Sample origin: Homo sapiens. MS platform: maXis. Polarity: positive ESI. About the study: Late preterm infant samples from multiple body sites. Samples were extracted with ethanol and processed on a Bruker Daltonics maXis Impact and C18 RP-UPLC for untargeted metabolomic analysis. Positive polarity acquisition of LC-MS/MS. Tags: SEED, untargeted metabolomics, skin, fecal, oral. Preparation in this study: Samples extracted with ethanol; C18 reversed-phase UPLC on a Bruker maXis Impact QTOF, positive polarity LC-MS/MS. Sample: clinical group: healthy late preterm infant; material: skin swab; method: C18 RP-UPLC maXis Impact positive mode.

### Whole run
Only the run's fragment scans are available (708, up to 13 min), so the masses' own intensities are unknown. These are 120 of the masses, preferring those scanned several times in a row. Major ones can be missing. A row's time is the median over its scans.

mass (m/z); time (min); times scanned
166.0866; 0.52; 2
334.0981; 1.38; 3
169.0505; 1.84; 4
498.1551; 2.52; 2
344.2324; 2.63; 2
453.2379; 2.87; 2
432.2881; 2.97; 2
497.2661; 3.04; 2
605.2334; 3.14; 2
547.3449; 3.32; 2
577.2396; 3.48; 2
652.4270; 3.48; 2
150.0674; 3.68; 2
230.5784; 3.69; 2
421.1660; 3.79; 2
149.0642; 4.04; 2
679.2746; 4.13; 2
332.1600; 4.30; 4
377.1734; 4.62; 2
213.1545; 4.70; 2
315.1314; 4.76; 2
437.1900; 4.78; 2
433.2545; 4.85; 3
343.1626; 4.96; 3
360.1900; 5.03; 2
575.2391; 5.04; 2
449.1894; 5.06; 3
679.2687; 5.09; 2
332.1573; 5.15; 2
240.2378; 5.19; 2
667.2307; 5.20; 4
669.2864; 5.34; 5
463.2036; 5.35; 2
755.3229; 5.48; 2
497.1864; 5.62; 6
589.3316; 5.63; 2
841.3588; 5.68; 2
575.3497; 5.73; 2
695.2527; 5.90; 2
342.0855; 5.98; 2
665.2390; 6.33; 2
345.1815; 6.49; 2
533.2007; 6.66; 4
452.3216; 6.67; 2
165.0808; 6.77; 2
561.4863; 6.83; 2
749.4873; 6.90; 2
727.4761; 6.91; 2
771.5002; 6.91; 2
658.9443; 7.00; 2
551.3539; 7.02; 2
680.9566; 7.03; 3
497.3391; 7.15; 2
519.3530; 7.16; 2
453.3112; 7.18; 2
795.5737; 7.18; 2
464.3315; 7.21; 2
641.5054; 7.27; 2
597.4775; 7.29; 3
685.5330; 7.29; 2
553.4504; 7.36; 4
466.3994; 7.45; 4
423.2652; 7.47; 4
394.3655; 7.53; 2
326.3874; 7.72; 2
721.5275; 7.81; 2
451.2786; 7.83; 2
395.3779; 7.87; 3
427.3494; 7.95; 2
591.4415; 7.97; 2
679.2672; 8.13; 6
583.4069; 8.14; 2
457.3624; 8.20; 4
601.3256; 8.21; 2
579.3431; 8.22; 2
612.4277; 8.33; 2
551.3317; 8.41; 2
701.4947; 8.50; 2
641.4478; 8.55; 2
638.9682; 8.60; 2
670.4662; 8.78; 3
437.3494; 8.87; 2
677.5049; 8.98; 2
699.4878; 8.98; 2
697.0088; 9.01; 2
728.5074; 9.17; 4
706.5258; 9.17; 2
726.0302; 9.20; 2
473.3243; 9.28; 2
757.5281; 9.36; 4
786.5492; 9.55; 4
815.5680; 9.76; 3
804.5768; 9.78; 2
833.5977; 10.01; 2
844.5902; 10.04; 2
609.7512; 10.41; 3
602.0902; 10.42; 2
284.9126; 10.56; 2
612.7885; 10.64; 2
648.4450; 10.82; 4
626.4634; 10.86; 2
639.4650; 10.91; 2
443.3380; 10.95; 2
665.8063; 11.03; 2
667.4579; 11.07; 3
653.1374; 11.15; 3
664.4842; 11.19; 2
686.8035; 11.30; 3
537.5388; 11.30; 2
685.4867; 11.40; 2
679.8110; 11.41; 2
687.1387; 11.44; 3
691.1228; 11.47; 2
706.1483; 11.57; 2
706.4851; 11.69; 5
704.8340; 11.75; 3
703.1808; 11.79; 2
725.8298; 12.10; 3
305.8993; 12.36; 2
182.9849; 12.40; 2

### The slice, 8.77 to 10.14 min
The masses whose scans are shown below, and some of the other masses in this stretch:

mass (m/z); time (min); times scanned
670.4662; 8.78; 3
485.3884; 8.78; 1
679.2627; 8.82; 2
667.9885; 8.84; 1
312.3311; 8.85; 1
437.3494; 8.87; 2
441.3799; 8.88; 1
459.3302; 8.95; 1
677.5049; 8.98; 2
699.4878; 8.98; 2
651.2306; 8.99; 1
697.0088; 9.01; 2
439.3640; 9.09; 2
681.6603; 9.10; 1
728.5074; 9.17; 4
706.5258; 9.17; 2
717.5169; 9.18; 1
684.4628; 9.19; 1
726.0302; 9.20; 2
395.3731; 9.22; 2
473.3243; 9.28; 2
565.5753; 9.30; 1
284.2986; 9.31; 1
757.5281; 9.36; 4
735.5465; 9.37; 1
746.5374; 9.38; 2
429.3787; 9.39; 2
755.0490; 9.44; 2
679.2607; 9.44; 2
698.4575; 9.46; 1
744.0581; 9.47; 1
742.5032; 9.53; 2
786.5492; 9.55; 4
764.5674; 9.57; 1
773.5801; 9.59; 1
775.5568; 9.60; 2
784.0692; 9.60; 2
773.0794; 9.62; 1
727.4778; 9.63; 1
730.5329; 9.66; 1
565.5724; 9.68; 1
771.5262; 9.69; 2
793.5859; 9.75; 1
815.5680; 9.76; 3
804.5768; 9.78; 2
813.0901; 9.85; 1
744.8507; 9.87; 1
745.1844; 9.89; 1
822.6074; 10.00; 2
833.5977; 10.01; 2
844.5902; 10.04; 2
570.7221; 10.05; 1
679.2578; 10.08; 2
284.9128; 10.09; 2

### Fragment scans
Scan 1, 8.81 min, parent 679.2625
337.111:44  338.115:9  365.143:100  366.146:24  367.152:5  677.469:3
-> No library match. Tentative formulas, best first: C33H43O15+ 0.32.

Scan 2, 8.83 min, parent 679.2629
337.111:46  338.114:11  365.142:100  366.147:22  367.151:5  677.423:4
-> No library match. Tentative formulas, best first: C33H43O15+ 0.23.

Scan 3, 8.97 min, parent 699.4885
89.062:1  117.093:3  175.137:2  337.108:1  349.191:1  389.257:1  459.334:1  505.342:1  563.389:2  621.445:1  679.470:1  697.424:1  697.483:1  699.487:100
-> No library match. No confident formula. Losses from the precursor: C6H6 to 621.445. Low-mass fragments fit 89.062 C4H9O2+.

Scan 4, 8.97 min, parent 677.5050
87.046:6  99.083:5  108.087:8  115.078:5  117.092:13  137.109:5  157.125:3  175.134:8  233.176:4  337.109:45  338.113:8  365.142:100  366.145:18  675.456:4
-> Ion formula probably C37H70N2NaO7+. A better scan would help confirm this.

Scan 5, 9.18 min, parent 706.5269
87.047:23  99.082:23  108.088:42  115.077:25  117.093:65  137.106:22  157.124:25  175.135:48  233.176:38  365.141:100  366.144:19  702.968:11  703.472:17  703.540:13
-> Ion formula probably C41H73NO6P+. This ion alone may not settle the call.

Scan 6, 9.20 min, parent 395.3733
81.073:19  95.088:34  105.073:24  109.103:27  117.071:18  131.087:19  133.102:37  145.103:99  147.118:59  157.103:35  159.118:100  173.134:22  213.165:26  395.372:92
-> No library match. No confident formula. Low-mass fragments fit 109.103 C8H13+.

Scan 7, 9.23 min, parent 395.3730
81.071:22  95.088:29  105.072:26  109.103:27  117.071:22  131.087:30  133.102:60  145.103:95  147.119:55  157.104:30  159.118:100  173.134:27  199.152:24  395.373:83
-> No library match. No confident formula. Low-mass fragments fit 109.103 C8H13+, 95.088 C7H11+, 81.071 C6H9+.

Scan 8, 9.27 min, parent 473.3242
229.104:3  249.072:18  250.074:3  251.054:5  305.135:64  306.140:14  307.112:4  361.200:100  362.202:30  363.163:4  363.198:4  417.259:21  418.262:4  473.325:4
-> C29H46O3P+; most likely C29H45O3P as [M+H]+. No structure assigned. Much of the strong signal is not assigned to this ion.

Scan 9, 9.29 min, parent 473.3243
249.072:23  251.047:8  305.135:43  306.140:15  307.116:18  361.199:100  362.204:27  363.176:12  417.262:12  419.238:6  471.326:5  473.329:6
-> Ion formula C29H46O3P+; adduct and structure open. A better scan would help confirm this. Much of the strong signal is not assigned to this ion.

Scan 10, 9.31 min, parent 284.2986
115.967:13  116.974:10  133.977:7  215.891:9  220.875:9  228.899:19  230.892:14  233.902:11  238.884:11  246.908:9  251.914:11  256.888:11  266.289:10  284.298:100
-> Reads as inorganic or metal-containing ion.

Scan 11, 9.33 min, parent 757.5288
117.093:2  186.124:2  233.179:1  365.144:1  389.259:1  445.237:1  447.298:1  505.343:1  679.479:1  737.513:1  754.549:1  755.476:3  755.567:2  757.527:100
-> Ion formula probably C42H75N2NaO6P+. This ion alone may not settle the call.
Annotated peaks: 757.527 = C42H75N2NaO6P+ (precursor); 679.479 = C36H69N2NaO6P+ (loss of C6H6); 186.124 = C11H17NNa+; 117.093 = C6H13O2+

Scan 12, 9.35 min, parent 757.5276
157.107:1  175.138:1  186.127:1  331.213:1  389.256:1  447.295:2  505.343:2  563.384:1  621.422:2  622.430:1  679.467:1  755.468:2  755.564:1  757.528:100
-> Ion formula probably C42H75N2NaO6P+. This ion alone may not settle the call.

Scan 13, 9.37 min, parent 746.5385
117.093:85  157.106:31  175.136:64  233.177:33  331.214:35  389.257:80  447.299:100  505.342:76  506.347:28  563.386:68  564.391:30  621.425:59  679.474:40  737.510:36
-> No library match. Tentative formulas, best first: C40H76NO11+ 0.13. Low-mass fragments fit 117.093 C6H13O2+.

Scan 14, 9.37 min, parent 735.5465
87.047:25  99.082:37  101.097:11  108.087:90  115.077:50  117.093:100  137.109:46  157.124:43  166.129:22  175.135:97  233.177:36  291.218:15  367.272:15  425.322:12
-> Ion formula probably C42H76N2O6P+. A better scan would help confirm this.
Annotated peaks: 157.124 = C9H17O2+; 115.077 = C6H11O2+; 101.097 = C6H13O+; 99.082 = C6H11O+

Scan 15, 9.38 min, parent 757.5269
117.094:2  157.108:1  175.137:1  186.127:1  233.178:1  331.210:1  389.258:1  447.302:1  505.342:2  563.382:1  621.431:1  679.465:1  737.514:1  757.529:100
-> Ion formula probably C42H75N2NaO6P+. This ion alone may not settle the call.

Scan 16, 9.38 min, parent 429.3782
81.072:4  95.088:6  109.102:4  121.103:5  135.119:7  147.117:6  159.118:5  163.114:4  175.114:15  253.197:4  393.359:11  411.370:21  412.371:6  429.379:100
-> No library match. No confident formula. Losses from the precursor: H2O to 411.370, 2 H2O to 393.359. Low-mass fragments fit 109.102 C8H13+, 81.072 C6H9+.

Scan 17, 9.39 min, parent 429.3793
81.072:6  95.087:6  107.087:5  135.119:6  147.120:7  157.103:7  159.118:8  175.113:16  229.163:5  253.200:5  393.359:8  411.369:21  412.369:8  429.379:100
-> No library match. No confident formula. Losses from the precursor: H2O to 411.369, 2 H2O to 393.359. Low-mass fragments fit 135.119 C10H15+, 107.087 C8H11+, 95.087 C7H11+.

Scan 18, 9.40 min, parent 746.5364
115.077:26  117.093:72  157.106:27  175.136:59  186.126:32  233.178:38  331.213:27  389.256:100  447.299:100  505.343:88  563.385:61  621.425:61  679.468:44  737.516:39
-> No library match. No confident formula. Low-mass fragments fit 117.093 C6H13O2+.

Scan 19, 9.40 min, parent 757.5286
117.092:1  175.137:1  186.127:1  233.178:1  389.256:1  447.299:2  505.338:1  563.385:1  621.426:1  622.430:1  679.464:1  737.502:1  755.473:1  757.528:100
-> Ion formula probably C42H75N2NaO6P+. This ion alone may not settle the call.
Annotated peaks: 757.528 = C42H75N2NaO6P+ (precursor); 117.092 = C6H13O2+

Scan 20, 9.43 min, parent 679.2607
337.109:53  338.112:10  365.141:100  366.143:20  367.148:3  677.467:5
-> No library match. Tentative formulas, best first: C33H43O15+ 0.42.

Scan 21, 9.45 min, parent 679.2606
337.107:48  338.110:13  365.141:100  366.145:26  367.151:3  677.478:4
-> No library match. Tentative formulas, best first: C33H43O15+ 0.46.

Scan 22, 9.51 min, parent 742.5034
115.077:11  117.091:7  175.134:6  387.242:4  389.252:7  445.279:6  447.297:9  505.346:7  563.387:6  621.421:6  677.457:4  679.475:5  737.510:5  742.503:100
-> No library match. Tentative formulas, best first: C47H68NO6+ 0.13.

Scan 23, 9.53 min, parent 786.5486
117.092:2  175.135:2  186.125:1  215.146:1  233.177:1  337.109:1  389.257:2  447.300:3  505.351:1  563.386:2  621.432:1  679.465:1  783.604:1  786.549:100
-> A weak lead: PC O-36:6, C44H78NO7P, [M+Na]+. This ion alone may not settle the call.
Annotated peaks: 786.549 = C44H78NNaO7P+ (precursor); 233.177 = C12H25O4+; 186.125 = C11H17NNa+; 175.135 = C9H19O3+; 117.092 = C6H13O2+

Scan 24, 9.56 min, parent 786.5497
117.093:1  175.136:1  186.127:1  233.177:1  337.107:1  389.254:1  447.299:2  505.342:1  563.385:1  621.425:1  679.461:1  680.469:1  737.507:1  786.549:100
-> A weak lead: PC O-36:6, C44H78NO7P, [M+Na]+. This ion alone may not settle the call.
Annotated peaks: 786.549 = C44H78NNaO7P+ (precursor); 233.177 = C12H25O4+; 117.093 = C6H13O2+

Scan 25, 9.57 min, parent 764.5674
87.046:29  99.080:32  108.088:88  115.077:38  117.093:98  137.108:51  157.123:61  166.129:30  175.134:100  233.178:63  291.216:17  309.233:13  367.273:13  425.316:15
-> Comes out with scan 23, and the two masses fit one molecule, C44H78NO7P, as [M+Na]+ there and [M+H]+ here. That would make the ion C44H79NO7P+.
Annotated peaks: 425.316 = C25H46O3P+; 175.134 = C9H19O3+; 157.123 = C9H17O2+; 117.093 = C6H13O2+; 115.077 = C6H11O2+; 99.080 = C6H11O+; 87.046 = C4H7O2+

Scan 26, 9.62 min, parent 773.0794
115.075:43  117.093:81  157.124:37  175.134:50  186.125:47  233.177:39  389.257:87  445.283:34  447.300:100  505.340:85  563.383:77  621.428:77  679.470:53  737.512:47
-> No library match. No confident formula. Low-mass fragments fit 117.093 C6H13O2+.

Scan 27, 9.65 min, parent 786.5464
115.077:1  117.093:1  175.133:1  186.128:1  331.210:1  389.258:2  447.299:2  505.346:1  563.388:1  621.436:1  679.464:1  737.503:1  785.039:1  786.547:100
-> A weak lead: PC O-36:6, C44H78NO7P, [M+Na]+. This ion alone may not settle the call.
Annotated peaks: 786.547 = C44H78NNaO7P+ (precursor); 175.133 = C9H19O3+; 117.093 = C6H13O2+; 115.077 = C6H11O2+

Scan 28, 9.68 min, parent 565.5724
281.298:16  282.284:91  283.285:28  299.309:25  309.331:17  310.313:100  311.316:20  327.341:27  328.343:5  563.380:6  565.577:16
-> [M+H]+ of C36H72N2O2; a weak lead is N-[2-(hexadecanoylamino)ethyl]octadecanamide, CCCCCCCCCCCCCCCCCC(=O)NCCNC(=O)CCCCCCCCCCCCCCC or something close to it. A better scan would help confirm this.
Annotated peaks: 327.341 = C20H43N2O+; 310.313 = C20H40NO+; 309.331 = C20H41N2+; 299.309 = C18H39N2O+; 281.298 = C18H37N2+

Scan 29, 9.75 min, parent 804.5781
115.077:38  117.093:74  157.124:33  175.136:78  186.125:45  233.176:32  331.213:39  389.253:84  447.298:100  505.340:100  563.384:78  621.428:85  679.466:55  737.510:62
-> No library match. No confident formula. Low-mass fragments fit 117.093 C6H13O2+, 115.077 C6H11O2+.

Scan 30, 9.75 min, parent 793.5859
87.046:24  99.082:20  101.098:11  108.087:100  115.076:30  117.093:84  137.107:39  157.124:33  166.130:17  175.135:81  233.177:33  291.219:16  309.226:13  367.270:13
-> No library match. No confident formula. Low-mass fragments fit 99.082 C6H11O+, 87.046 C4H7O2+.

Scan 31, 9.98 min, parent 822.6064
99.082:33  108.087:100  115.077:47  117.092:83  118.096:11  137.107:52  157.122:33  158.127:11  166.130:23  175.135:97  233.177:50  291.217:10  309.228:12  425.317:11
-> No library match. No confident formula. Low-mass fragments fit 115.077 C6H11O2+, 99.082 C6H11O+.

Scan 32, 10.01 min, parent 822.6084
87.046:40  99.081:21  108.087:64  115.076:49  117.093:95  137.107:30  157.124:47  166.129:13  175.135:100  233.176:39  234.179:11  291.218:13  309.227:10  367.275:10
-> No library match. No confident formula. Low-mass fragments fit 157.124 C9H17O2+, 87.046 C4H7O2+.

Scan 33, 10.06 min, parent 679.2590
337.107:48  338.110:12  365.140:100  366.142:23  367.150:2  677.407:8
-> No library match. Tentative formulas, best first: C33H43O15+ 0.27.

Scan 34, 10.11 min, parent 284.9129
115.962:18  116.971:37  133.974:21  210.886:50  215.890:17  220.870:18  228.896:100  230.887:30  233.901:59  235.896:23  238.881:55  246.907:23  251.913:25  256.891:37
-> Reads as inorganic or metal-containing ion.

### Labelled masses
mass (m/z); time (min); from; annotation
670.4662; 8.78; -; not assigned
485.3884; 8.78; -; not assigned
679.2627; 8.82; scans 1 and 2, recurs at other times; not assigned (perhaps background, or a peak's tail)
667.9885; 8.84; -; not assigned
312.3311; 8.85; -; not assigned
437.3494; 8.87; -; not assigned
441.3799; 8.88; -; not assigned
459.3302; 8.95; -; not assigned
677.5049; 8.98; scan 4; tentatively C37H70N2NaO7+
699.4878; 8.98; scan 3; not assigned
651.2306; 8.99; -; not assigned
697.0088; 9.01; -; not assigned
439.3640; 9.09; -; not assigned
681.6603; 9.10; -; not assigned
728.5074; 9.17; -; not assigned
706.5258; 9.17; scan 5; tentatively C41H73NO6P+
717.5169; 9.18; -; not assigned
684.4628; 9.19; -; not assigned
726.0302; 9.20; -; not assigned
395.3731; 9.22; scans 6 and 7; not assigned
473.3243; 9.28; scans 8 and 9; probably C29H45O3P [M+H]+ (the spectrum may be mixed)
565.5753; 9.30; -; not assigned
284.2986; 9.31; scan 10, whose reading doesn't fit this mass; not assigned
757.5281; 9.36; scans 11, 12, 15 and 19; tentatively C42H75N2NaO6P+
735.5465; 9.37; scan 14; tentatively C42H76N2O6P+
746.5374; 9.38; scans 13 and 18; not assigned
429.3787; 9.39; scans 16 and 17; not assigned
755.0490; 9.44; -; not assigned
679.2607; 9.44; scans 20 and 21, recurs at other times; not assigned (perhaps background, or a peak's tail)
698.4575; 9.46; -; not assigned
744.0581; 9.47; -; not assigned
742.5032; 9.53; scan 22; not assigned
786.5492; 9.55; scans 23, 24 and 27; tentatively PC O-36:6, C44H78NO7P [M+Na]+
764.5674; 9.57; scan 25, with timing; probably [M+H]+ of the molecule that gives 786.5492 (tentatively PC O-36:6)
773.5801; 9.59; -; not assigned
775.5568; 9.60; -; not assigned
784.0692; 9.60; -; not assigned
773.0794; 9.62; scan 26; not assigned
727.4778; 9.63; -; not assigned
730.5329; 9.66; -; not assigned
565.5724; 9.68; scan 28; tentatively N-[2-(hexadecanoylamino)ethyl]octadecanamide or an isomer, C36H72N2O2 [M+H]+, usually a lab contaminant
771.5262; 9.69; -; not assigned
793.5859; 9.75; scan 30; not assigned
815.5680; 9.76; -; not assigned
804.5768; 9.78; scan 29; not assigned
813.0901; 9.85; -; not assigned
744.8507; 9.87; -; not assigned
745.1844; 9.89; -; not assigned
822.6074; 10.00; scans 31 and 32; not assigned
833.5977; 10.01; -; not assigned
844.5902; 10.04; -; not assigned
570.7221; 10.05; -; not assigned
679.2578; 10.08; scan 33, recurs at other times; not assigned (perhaps background, or a peak's tail)
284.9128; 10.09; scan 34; probably an inorganic or metal-containing ion

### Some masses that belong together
- At 9.55 min, 2 masses probably come from one molecule, tentatively PC O-36:6 (C44H78NO7P): 786.5492 [M+Na]+ and 764.5674 [M+H]+.